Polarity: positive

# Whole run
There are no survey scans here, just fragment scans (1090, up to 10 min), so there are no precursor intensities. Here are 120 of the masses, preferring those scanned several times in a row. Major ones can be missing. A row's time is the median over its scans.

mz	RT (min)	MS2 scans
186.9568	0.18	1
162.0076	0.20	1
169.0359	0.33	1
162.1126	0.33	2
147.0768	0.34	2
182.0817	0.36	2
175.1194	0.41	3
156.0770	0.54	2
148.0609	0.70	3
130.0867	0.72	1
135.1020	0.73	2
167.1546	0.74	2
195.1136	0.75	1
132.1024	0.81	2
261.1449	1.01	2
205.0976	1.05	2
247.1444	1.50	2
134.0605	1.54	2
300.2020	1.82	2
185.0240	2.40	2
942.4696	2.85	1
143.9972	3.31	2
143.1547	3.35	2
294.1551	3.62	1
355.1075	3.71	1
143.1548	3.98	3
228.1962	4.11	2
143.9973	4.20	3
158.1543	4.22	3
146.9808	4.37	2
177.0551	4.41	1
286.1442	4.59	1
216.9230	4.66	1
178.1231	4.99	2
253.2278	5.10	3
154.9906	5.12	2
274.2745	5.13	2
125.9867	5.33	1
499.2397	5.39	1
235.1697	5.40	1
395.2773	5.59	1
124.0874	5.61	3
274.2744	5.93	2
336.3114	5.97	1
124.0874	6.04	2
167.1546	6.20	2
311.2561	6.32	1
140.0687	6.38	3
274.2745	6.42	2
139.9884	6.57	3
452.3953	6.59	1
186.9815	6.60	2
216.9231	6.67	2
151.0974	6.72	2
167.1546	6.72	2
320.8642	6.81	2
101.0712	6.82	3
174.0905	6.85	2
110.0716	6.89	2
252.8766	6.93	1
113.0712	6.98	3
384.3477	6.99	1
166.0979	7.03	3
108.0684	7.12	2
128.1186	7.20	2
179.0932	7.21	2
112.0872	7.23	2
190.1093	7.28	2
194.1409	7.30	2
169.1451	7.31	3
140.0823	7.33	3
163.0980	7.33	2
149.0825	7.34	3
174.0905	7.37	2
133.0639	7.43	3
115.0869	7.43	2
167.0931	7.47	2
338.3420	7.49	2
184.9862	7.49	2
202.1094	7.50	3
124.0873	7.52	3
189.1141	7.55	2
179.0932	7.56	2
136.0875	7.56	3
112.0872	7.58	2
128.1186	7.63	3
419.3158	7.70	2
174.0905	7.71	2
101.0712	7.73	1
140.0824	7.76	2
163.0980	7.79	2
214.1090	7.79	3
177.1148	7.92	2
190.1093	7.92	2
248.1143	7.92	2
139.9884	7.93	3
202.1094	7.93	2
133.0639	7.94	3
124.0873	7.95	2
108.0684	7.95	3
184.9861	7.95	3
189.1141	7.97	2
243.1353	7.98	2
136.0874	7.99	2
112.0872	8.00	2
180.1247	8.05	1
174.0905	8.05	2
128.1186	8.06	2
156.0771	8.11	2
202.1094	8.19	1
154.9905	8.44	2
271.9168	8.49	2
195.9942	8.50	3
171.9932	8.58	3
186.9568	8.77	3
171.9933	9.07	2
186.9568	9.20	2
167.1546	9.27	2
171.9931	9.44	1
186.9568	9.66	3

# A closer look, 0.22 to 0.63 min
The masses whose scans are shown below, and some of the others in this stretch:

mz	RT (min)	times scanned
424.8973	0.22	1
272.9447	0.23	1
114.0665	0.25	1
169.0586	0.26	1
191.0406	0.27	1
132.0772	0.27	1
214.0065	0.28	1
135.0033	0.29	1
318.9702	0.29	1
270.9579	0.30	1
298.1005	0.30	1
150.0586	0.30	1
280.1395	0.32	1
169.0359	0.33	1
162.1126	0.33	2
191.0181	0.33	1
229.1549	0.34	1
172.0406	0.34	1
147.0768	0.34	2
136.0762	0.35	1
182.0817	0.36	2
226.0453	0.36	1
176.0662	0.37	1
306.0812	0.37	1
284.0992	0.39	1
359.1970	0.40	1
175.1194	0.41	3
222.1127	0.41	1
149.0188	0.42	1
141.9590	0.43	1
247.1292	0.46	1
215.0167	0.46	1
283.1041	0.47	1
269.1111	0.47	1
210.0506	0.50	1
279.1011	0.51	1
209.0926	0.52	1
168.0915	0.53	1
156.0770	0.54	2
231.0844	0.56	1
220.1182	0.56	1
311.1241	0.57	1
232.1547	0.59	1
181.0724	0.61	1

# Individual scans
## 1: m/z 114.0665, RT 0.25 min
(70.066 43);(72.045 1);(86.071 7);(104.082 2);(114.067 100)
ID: The ion is C4H8N3O+.

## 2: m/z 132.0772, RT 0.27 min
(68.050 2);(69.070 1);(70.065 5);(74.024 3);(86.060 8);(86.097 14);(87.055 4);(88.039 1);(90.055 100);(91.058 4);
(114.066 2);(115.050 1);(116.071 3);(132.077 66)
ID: Likely Creatine, CN(CC(=O)O)C(=N)N (C4H9N3O2, [M+H]+). Class: Carboxylic acids and derivatives.
Fragment ions:
- 132.077 = C4H10N3O2+ precursor
- 90.055 = C3H8NO2+
- 87.055 = C3H7N2O+
Candidates for C4H9N3O2 [M+H]+, with the chance of each:
- Creatine, CN(CC(=O)O)C(=N)N (0.89)
- something else (0.11)

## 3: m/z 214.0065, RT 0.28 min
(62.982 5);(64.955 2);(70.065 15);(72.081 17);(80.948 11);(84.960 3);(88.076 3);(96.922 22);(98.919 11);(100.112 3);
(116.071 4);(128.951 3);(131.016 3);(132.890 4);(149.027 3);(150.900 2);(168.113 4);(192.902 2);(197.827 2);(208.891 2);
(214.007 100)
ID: Reads as inorganic or metal-containing ion.

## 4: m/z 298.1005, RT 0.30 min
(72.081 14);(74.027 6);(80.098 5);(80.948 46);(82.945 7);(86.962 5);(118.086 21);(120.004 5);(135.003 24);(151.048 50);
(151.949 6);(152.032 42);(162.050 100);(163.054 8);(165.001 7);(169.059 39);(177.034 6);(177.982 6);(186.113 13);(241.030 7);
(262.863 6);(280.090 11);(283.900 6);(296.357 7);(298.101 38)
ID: Ion formula probably C10H17N3NaO6+. Class: Carboxylic acids and derivatives. This ion alone may not settle the call.
Fragment ions:
- 298.101 = C10H17N3NaO6+ precursor
- 280.090 = C10H15N3NaO5+
- 186.113 = C9H16NO3+
- 169.059 = C5H10N2NaO3+
- 152.032 = C5H7NNaO3+
- 151.048 = C5H8N2NaO2+
- 135.003 = C2H3N2O5+
- 118.086 = C5H12NO2+
- 72.081 = C4H10N+

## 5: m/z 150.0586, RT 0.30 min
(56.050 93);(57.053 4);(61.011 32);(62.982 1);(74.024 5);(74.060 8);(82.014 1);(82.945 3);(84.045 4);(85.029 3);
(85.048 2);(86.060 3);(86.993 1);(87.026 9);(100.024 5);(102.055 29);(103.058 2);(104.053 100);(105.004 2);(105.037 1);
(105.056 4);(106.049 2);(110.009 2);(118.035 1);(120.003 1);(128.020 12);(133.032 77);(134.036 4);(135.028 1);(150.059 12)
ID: [M+H]+ of Methionine (C5H11NO2S); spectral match. CSCCC(N)C(=O)O. Class: Organic acids and derivatives / Carboxylic acids and derivatives.
Fragment ions:
- 150.059 = C5H12NO2S+ precursor
- 133.032 = C5H9O2S+
- 105.037 = C4H9OS+
- 104.053 = C4H10NS+
- 102.055 = C4H8NO2+
- 87.026 = C4H7S+
- 85.029 = C4H5O2+
- 84.045 = C4H6NO+
- 74.060 = C3H8NO+
- 74.024 = C2H4NO2+
- 61.011 = C2H5S+
- 56.050 = C3H6N+

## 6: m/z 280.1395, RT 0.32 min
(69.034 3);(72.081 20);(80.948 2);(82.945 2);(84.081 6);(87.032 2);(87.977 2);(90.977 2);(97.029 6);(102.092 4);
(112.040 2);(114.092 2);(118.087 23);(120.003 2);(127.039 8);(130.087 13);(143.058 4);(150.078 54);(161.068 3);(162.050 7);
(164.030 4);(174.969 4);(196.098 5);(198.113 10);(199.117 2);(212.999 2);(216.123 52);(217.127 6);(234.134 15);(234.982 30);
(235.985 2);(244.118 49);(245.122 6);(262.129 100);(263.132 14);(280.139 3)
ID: C11H22NO7+; most likely C11H21NO7 as [M+H]+. No structure assigned. Class: Carboxylic acids and derivatives.
Fragment ions:
- 280.139 = C11H22NO7+ precursor
- 262.129 = C11H20NO6+
- 244.118 = C11H18NO5+
- 234.134 = C10H20NO5+
- 216.123 = C10H18NO4+
- 198.113 = C10H16NO3+
- 196.098 = C10H14NO3+
- 130.087 = C6H12NO2+
- 127.039 = C6H7O3+
- 118.087 = C5H12NO2+
- 97.029 = C5H5O2+
- 84.081 = C5H10N+
- 72.081 = C4H10N+
Candidates for C11H21NO7 [M+H]+, with the chance of each:
- N-(1-Deoxy-1-fructosyl)valine, CC(C)C(NCC1(O)OC(CO)C(O)C1O)C(=O)O (0.12)
- N-(1-deoxy-fructopyranos-1-yl)-valine betaine, CC(C)C(NCC1(O)OCC(O)C(O)C1O)C(=O)O (0.10)
- CC(C)C(NCC(=O)C(O)C(O)C(O)CO)C(=O)O (0.07)
- something else (0.71)

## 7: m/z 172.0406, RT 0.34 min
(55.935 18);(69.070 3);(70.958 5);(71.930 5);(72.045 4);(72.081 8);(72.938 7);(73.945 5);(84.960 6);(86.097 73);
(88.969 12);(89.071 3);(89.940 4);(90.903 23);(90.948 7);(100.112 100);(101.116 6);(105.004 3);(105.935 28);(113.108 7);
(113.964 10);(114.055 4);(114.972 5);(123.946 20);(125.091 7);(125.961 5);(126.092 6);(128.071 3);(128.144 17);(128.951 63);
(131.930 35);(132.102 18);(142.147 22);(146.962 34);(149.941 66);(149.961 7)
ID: Elutes with scan 5, and together they fit one molecule, C5H11NO2S, as [M+H]+ there and [M+Na]+ here. So this ion is probably C5H11NNaO2S+.

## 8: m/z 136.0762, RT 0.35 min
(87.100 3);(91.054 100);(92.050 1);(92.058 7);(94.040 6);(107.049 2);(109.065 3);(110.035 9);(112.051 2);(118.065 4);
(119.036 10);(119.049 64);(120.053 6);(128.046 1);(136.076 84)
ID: The ion is C8H10NO+.
Fragment ions:
- 136.076 = C8H10NO+ precursor
- 119.049 = C8H7O+
- 118.065 = C8H8N+
- 91.054 = C7H7+

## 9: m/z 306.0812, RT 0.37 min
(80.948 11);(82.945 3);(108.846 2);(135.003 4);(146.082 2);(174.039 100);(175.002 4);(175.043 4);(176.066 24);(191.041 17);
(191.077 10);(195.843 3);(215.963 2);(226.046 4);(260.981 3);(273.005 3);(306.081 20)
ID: [M+Na]+ of C10H13N5O5; a weak lead is Guanosine, Nc1nc2c(ncn2C2OC(CO)C(O)C2O)c(=O)[nH]1 or something close to it. Class: Purine nucleosides.
Fragment ions:
- 306.081 = C10H13N5NaO5+ precursor
- 191.077 = C5H11N4O4+
- 191.041 = C4H7N4O5+
- 176.066 = C5H10N3O4+
- 174.039 = C5H5N5NaO+
Candidates for C10H13N5O5 [M+Na]+, with the chance of each:
- Guanosine, Nc1nc2c(ncn2C2OC(CO)C(O)C2O)c(=O)[nH]1 (0.37)
- Crotonoside, Nc1nc(O)nc2c1ncn2C1OC(CO)C(O)C1O (0.04)
- 9-pentofuranosyl-9H-purin-6-amine 1-oxide, N=c1c2ncn(C3OC(CO)C(O)C3O)c2ncn1O (0.03)
- something else (0.56)

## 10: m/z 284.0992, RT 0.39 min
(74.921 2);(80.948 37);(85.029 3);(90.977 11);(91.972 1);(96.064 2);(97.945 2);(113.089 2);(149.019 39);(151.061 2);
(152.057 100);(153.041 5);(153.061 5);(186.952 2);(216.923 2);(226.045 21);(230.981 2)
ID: Appears at about the same time as scan 9, and the two masses fit one molecule, C10H13N5O5, as [M+Na]+ there and [M+H]+ here. [M+H]+ of C10H13N5O5; best candidate, uncertain: Guanosine, Nc1nc2c(ncn2C2OC(CO)C(O)C2O)c(=O)[nH]1. Class: Purine nucleosides.
Fragment ions:
- 226.045 = C8H8N3O5+
- 153.041 = C5H5N4O2+
- 152.057 = C5H6N5O+
- 149.019 = C3H5N2O5+
Candidates for C10H13N5O5 [M+H]+, with the chance of each:
- Guanosine, Nc1nc2c(ncn2C2OC(CO)C(O)C2O)c(=O)[nH]1 (0.50)
- Crotonoside, Nc1nc(O)nc2c1ncn2C1OC(CO)C(O)C1O (0.09)
- something else (0.41)

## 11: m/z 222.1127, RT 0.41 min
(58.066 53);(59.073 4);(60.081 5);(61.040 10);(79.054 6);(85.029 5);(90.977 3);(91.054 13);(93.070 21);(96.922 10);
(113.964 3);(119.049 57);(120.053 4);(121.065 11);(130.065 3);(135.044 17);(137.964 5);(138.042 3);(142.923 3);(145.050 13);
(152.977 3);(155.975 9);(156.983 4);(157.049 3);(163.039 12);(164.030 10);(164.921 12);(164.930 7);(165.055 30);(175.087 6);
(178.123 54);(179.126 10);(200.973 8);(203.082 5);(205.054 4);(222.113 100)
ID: The ion is C12H16NO3+.
Fragment ions:
- 222.113 = C12H16NO3+ precursor
- 178.123 = C11H16NO+
- 165.055 = C9H9O3+
- 163.039 = C9H7O3+
- 135.044 = C8H7O2+
- 130.065 = C9H8N+
- 121.065 = C8H9O+
- 119.049 = C8H7O+
- 93.070 = C7H9+
- 91.054 = C7H7+
- 85.029 = C4H5O2+
- 79.054 = C6H7+
- 60.081 = C3H10N+
- 58.066 = C3H8N+

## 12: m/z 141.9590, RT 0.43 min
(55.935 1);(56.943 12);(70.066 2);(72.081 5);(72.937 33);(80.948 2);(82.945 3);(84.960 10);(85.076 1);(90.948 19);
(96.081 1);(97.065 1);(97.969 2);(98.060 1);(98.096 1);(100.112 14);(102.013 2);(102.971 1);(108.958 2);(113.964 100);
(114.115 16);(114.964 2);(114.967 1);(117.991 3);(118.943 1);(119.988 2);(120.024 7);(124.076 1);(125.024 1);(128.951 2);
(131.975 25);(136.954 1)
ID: Reads as inorganic or metal-containing ion.

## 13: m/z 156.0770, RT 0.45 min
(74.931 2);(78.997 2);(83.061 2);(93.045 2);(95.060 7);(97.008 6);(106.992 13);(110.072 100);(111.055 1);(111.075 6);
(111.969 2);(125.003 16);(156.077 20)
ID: C6H9N3O2, seen as [M+H]+; assigned to histidine, NC(Cc1c[nH]cn1)C(=O)O. Class: Carboxylic acids and derivatives.
Fragment ions:
- 156.077 = C6H10N3O2+ precursor
- 110.072 = C5H8N3+ histidine immonium
- 95.060 = C5H7N2+
Candidates for C6H9N3O2 [M+H]+, with the chance of each:
- histidine, NC(Cc1c[nH]cn1)C(=O)O (0.94)
- something else (0.06)

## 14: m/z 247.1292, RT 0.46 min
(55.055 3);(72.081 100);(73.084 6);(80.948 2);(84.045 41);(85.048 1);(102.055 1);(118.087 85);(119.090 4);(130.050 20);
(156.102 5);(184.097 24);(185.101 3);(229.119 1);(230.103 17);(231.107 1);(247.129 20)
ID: Likely gamma-glutamylvaline, CC(C)C(NC(=O)CCC(N)C(=O)O)C(=O)O (C10H18N2O5, [M+H]+). Class: Carboxylic acids and derivatives.
Fragment ions:
- 247.129 = C10H19N2O5+ precursor
- 230.103 = C10H16NO5+
- 184.097 = C9H14NO3+
- 156.102 = C8H14NO2+
- 130.050 = C5H8NO3+ (*C(=O)CCC(N)C(=O)O)
- 118.087 = C5H12NO2+ (*NC(C(=O)O)C(C)C)
- 84.045 = C4H6NO+
- 72.081 = C4H10N+ valine immonium
Candidates for C10H18N2O5 [M+H]+, with the chance of each:
- gamma-glutamylvaline, CC(C)C(NC(=O)CCC(N)C(=O)O)C(=O)O (0.71)
- 2-amino-5-[[(1S)-1-carboxybutyl]amino]-5-oxopentanoic acid, CCCC(NC(=O)CCC(N)C(=O)O)C(=O)O (0.04)
- something else (0.25)

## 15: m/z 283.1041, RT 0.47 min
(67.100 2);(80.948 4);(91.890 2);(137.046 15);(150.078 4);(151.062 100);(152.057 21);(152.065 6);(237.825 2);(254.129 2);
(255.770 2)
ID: C11H15N4O5+; most likely C11H14N4O5 as [M+H]+. No structure assigned.
Fragment ions:
- 151.062 = C6H7N4O+
- 137.046 = C5H5N4O+
Candidates for C11H14N4O5 [M+H]+, with the chance of each:
- 1-Methylinosine, Cn1cnc2c(ncn2C2OC(CO)C(O)C2O)c1=O (0.20)
- 6-O-methylinosine, COc1ncnc2c1ncn2C1OC(CO)C(O)C1O (0.15)
- Cn1cnc(=O)c2ncn(C3OC(CO)C(O)C3O)c21 (0.03)
- dehydrocoformycin, O=C1CNC=Nc2c1ncn2C1OC(CO)C(O)C1O (0.03)
- something else (0.59)

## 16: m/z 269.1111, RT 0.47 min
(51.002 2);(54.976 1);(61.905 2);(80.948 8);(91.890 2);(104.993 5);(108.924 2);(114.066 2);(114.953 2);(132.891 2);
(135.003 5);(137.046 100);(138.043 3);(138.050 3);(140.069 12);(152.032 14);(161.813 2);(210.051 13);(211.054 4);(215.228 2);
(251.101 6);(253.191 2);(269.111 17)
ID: Comes out with scan 14, and the two masses fit one molecule, C10H18N2O5, as [M+H]+ there and [M+Na]+ here. The ion is then C10H18N2NaO5+.

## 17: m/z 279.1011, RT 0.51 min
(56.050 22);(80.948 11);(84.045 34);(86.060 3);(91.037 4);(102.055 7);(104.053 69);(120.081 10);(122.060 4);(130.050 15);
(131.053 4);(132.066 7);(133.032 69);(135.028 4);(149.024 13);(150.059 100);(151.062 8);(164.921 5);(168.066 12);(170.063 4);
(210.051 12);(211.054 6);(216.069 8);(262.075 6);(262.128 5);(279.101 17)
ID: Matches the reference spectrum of gamma-Glutamylmethionine. Formula C10H18N2O5S, ion [M+H]+, structure CSCCC(NC(=O)CCC(N)C(=O)O)C(=O)O. Class: Organic acids and derivatives / Carboxylic acids and derivatives.
Fragment ions:
- 279.101 = C10H19N2O5S+ precursor
- 262.075 = C10H16NO5S+
- 216.069 = C9H14NO3S+
- 168.066 = C8H10NO3+
- 150.059 = C5H12NO2S+ (*NC(CCSC)C(=O)O)
- 133.032 = C5H9O2S+ (*C(CCSC)C(=O)O)
- 130.050 = C5H8NO3+ (*C(=O)CCC(N)C(=O)O)
- 122.060 = C7H8NO+
- 104.053 = C4H10NS+
- 102.055 = C4H8NO2+ (*CCC(N)C(=O)O)
- 86.060 = C4H8NO+
- 84.045 = C4H6NO+
- 56.050 = C3H6N+

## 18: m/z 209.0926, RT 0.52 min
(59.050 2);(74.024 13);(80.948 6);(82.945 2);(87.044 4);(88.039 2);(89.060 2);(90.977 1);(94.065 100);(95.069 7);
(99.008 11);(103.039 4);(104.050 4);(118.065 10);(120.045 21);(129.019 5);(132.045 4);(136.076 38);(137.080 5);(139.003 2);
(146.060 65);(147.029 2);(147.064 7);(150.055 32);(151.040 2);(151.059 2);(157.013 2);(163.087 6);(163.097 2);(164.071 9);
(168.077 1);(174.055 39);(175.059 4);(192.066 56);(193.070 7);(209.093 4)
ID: Level 2: Kynurenine | C10H12N2O3 | [M+H]+ | c1ccc(N)c(C(=O)CC(N)C(=O)O)c1. Class: Organic oxygen compounds > Organooxygen compounds.
Fragment ions:
- 209.093 = C10H13N2O3+ precursor
- 192.066 = C10H10NO3+
- 174.055 = C10H8NO2+
- 164.071 = C9H10NO2+
- 163.087 = C9H11N2O+
- 150.055 = C8H8NO2+
- 146.060 = C9H8NO+
- 136.076 = C8H10NO+ (*CC(=O)c1ccccc1N)
- 132.045 = C8H6NO+
- 120.045 = C7H6NO+ (*C(=O)c1ccccc1N)
- 118.065 = C8H8N+
- 104.050 = C7H6N+
- 99.008 = C4H3O3+
- 94.065 = C6H8N+ (*c1ccccc1N)
- 88.039 = C3H6NO2+
- 74.024 = C2H4NO2+

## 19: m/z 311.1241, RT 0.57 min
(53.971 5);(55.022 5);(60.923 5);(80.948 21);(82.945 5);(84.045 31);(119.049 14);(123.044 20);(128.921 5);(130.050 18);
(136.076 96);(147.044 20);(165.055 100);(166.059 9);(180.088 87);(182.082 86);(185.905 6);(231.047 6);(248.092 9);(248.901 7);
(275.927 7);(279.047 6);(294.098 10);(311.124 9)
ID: C14H18N2O6, seen as [M+H]+; assigned to Glutamyltyrosine, NC(CCC(=O)NC(Cc1ccc(O)cc1)C(=O)O)C(=O)O. Class: Carboxylic acids and derivatives.
Fragment ions:
- 311.124 = C14H19N2O6+ precursor
- 294.098 = C14H16NO6+
- 248.092 = C13H14NO4+
- 182.082 = C9H12NO3+ (*NC(Cc1ccc(O)cc1)C(=O)O)
- 165.055 = C9H9O3+ (*C(Cc1ccc(O)cc1)C(=O)O)
- 147.044 = C9H7O2+
- 136.076 = C8H10NO+ tyrosine immonium
- 130.050 = C5H8NO3+ (*C(=O)CCC(N)C(=O)O)
- 123.044 = C7H7O2+
- 119.049 = C8H7O+
- 84.045 = C4H6NO+
Candidates for C14H18N2O6 [M+H]+, with the chance of each:
- Glutamyltyrosine, NC(CCC(=O)NC(Cc1ccc(O)cc1)C(=O)O)C(=O)O (0.91)
- something else (0.09)

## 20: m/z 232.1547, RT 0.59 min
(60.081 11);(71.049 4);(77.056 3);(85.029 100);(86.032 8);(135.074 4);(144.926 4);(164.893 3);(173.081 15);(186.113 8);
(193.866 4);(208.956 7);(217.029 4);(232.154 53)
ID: Lipid CAR 4:0 (C11H21NO4, [M+H]+), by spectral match. Branching and the place of the chain on the backbone are not determined. Compound class: acylcarnitine.
Fragment ions:
- 232.154 = C11H22NO4+ precursor
- 173.081 = C8H13O4+
- 85.029 = C4H5O2+
- 71.049 = C4H7O+
- 60.081 = C3H10N+

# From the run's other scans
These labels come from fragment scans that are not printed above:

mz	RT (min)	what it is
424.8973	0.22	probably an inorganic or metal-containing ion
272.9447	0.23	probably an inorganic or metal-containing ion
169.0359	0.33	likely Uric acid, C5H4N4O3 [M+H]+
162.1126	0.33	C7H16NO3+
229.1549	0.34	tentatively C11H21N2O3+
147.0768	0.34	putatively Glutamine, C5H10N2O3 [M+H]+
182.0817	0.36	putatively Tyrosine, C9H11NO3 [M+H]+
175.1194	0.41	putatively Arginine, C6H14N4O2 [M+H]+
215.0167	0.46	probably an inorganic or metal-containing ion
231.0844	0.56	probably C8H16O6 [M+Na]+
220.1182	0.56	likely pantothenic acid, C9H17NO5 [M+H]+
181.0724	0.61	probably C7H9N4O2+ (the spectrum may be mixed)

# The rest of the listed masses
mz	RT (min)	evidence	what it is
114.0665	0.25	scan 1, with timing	probably [M+H-H2O]+ of the molecule that gives 132.0772 (likely Creatine)
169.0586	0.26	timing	probably [M+Na]+ of the molecule that gives 147.0768 (putatively Glutamine)
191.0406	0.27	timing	probably [M+2Na-H]+ of the molecule that gives 147.0768 (putatively Glutamine)
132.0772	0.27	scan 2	likely Creatine, C4H9N3O2 [M+H]+
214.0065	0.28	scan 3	probably an inorganic or metal-containing ion
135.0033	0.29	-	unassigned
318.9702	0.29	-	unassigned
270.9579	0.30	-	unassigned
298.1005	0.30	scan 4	tentatively C10H17N3NaO6+
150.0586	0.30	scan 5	putatively Methionine, C5H11NO2S [M+H]+
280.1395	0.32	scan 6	probably C11H21NO7 [M+H]+
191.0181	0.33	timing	probably [M+Na]+ of the molecule that gives 169.0359 (likely Uric acid)
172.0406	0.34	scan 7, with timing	probably [M+Na]+ of the molecule that gives 150.0586 (putatively Methionine)
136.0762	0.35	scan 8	C8H10NO+
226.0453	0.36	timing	probably [M+2Na-H]+ of the molecule that gives 182.0817 (putatively Tyrosine)
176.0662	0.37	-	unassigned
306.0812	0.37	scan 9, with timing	probably [M+Na]+ of the molecule that gives 284.0992 (tentatively Guanosine)
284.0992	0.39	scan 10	tentatively Guanosine, C10H13N5O5 [M+H]+
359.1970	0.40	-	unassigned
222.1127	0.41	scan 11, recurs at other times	C12H16NO3+ (perhaps background, or a peak's tail)
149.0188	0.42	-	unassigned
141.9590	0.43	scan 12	probably an inorganic or metal-containing ion
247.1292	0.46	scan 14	likely gamma-glutamylvaline, C10H18N2O5 [M+H]+
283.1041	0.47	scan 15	probably C11H14N4O5 [M+H]+
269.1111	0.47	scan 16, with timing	probably [M+Na]+ of the molecule that gives 247.1292 (likely gamma-glutamylvaline)
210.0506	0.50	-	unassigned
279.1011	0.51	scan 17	putatively gamma-Glutamylmethionine, C10H18N2O5S [M+H]+
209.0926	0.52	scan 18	putatively Kynurenine, C10H12N2O3 [M+H]+
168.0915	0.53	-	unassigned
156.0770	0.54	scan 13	histidine, C6H9N3O2 [M+H]+
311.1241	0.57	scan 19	Glutamyltyrosine, C14H18N2O6 [M+H]+
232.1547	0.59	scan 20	putatively CAR 4:0, C11H21NO4 [M+H]+

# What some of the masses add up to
- At 0.27 min, 2 masses probably come from one molecule, likely Creatine (C4H9N3O2): 132.0772 [M+H]+ and 114.0665 [M+H-H2O]+.
- At 0.30 min, 2 masses probably come from one molecule, putatively Methionine (C5H11NO2S): 150.0586 [M+H]+ and 172.0406 [M+Na]+.
- At 0.33 min, 2 masses probably come from one molecule, likely Uric acid (C5H4N4O3): 169.0359 [M+H]+ and 191.0181 [M+Na]+.
- At 0.34 min, 3 masses probably come from one molecule, putatively Glutamine (C5H10N2O3): 147.0768 [M+H]+, 169.0586 [M+Na]+ and 191.0406 [M+2Na-H]+.
- At 0.36 min, 2 masses probably come from one molecule, putatively Tyrosine (C9H11NO3): 182.0817 [M+H]+ and 226.0453 [M+2Na-H]+.
- At 0.39 min, 2 masses probably come from one molecule, tentatively Guanosine (C10H13N5O5): 284.0992 [M+H]+ and 306.0812 [M+Na]+.
- At 0.46 min, 2 masses probably come from one molecule, likely gamma-glutamylvaline (C10H18N2O5): 247.1292 [M+H]+ and 269.1111 [M+Na]+.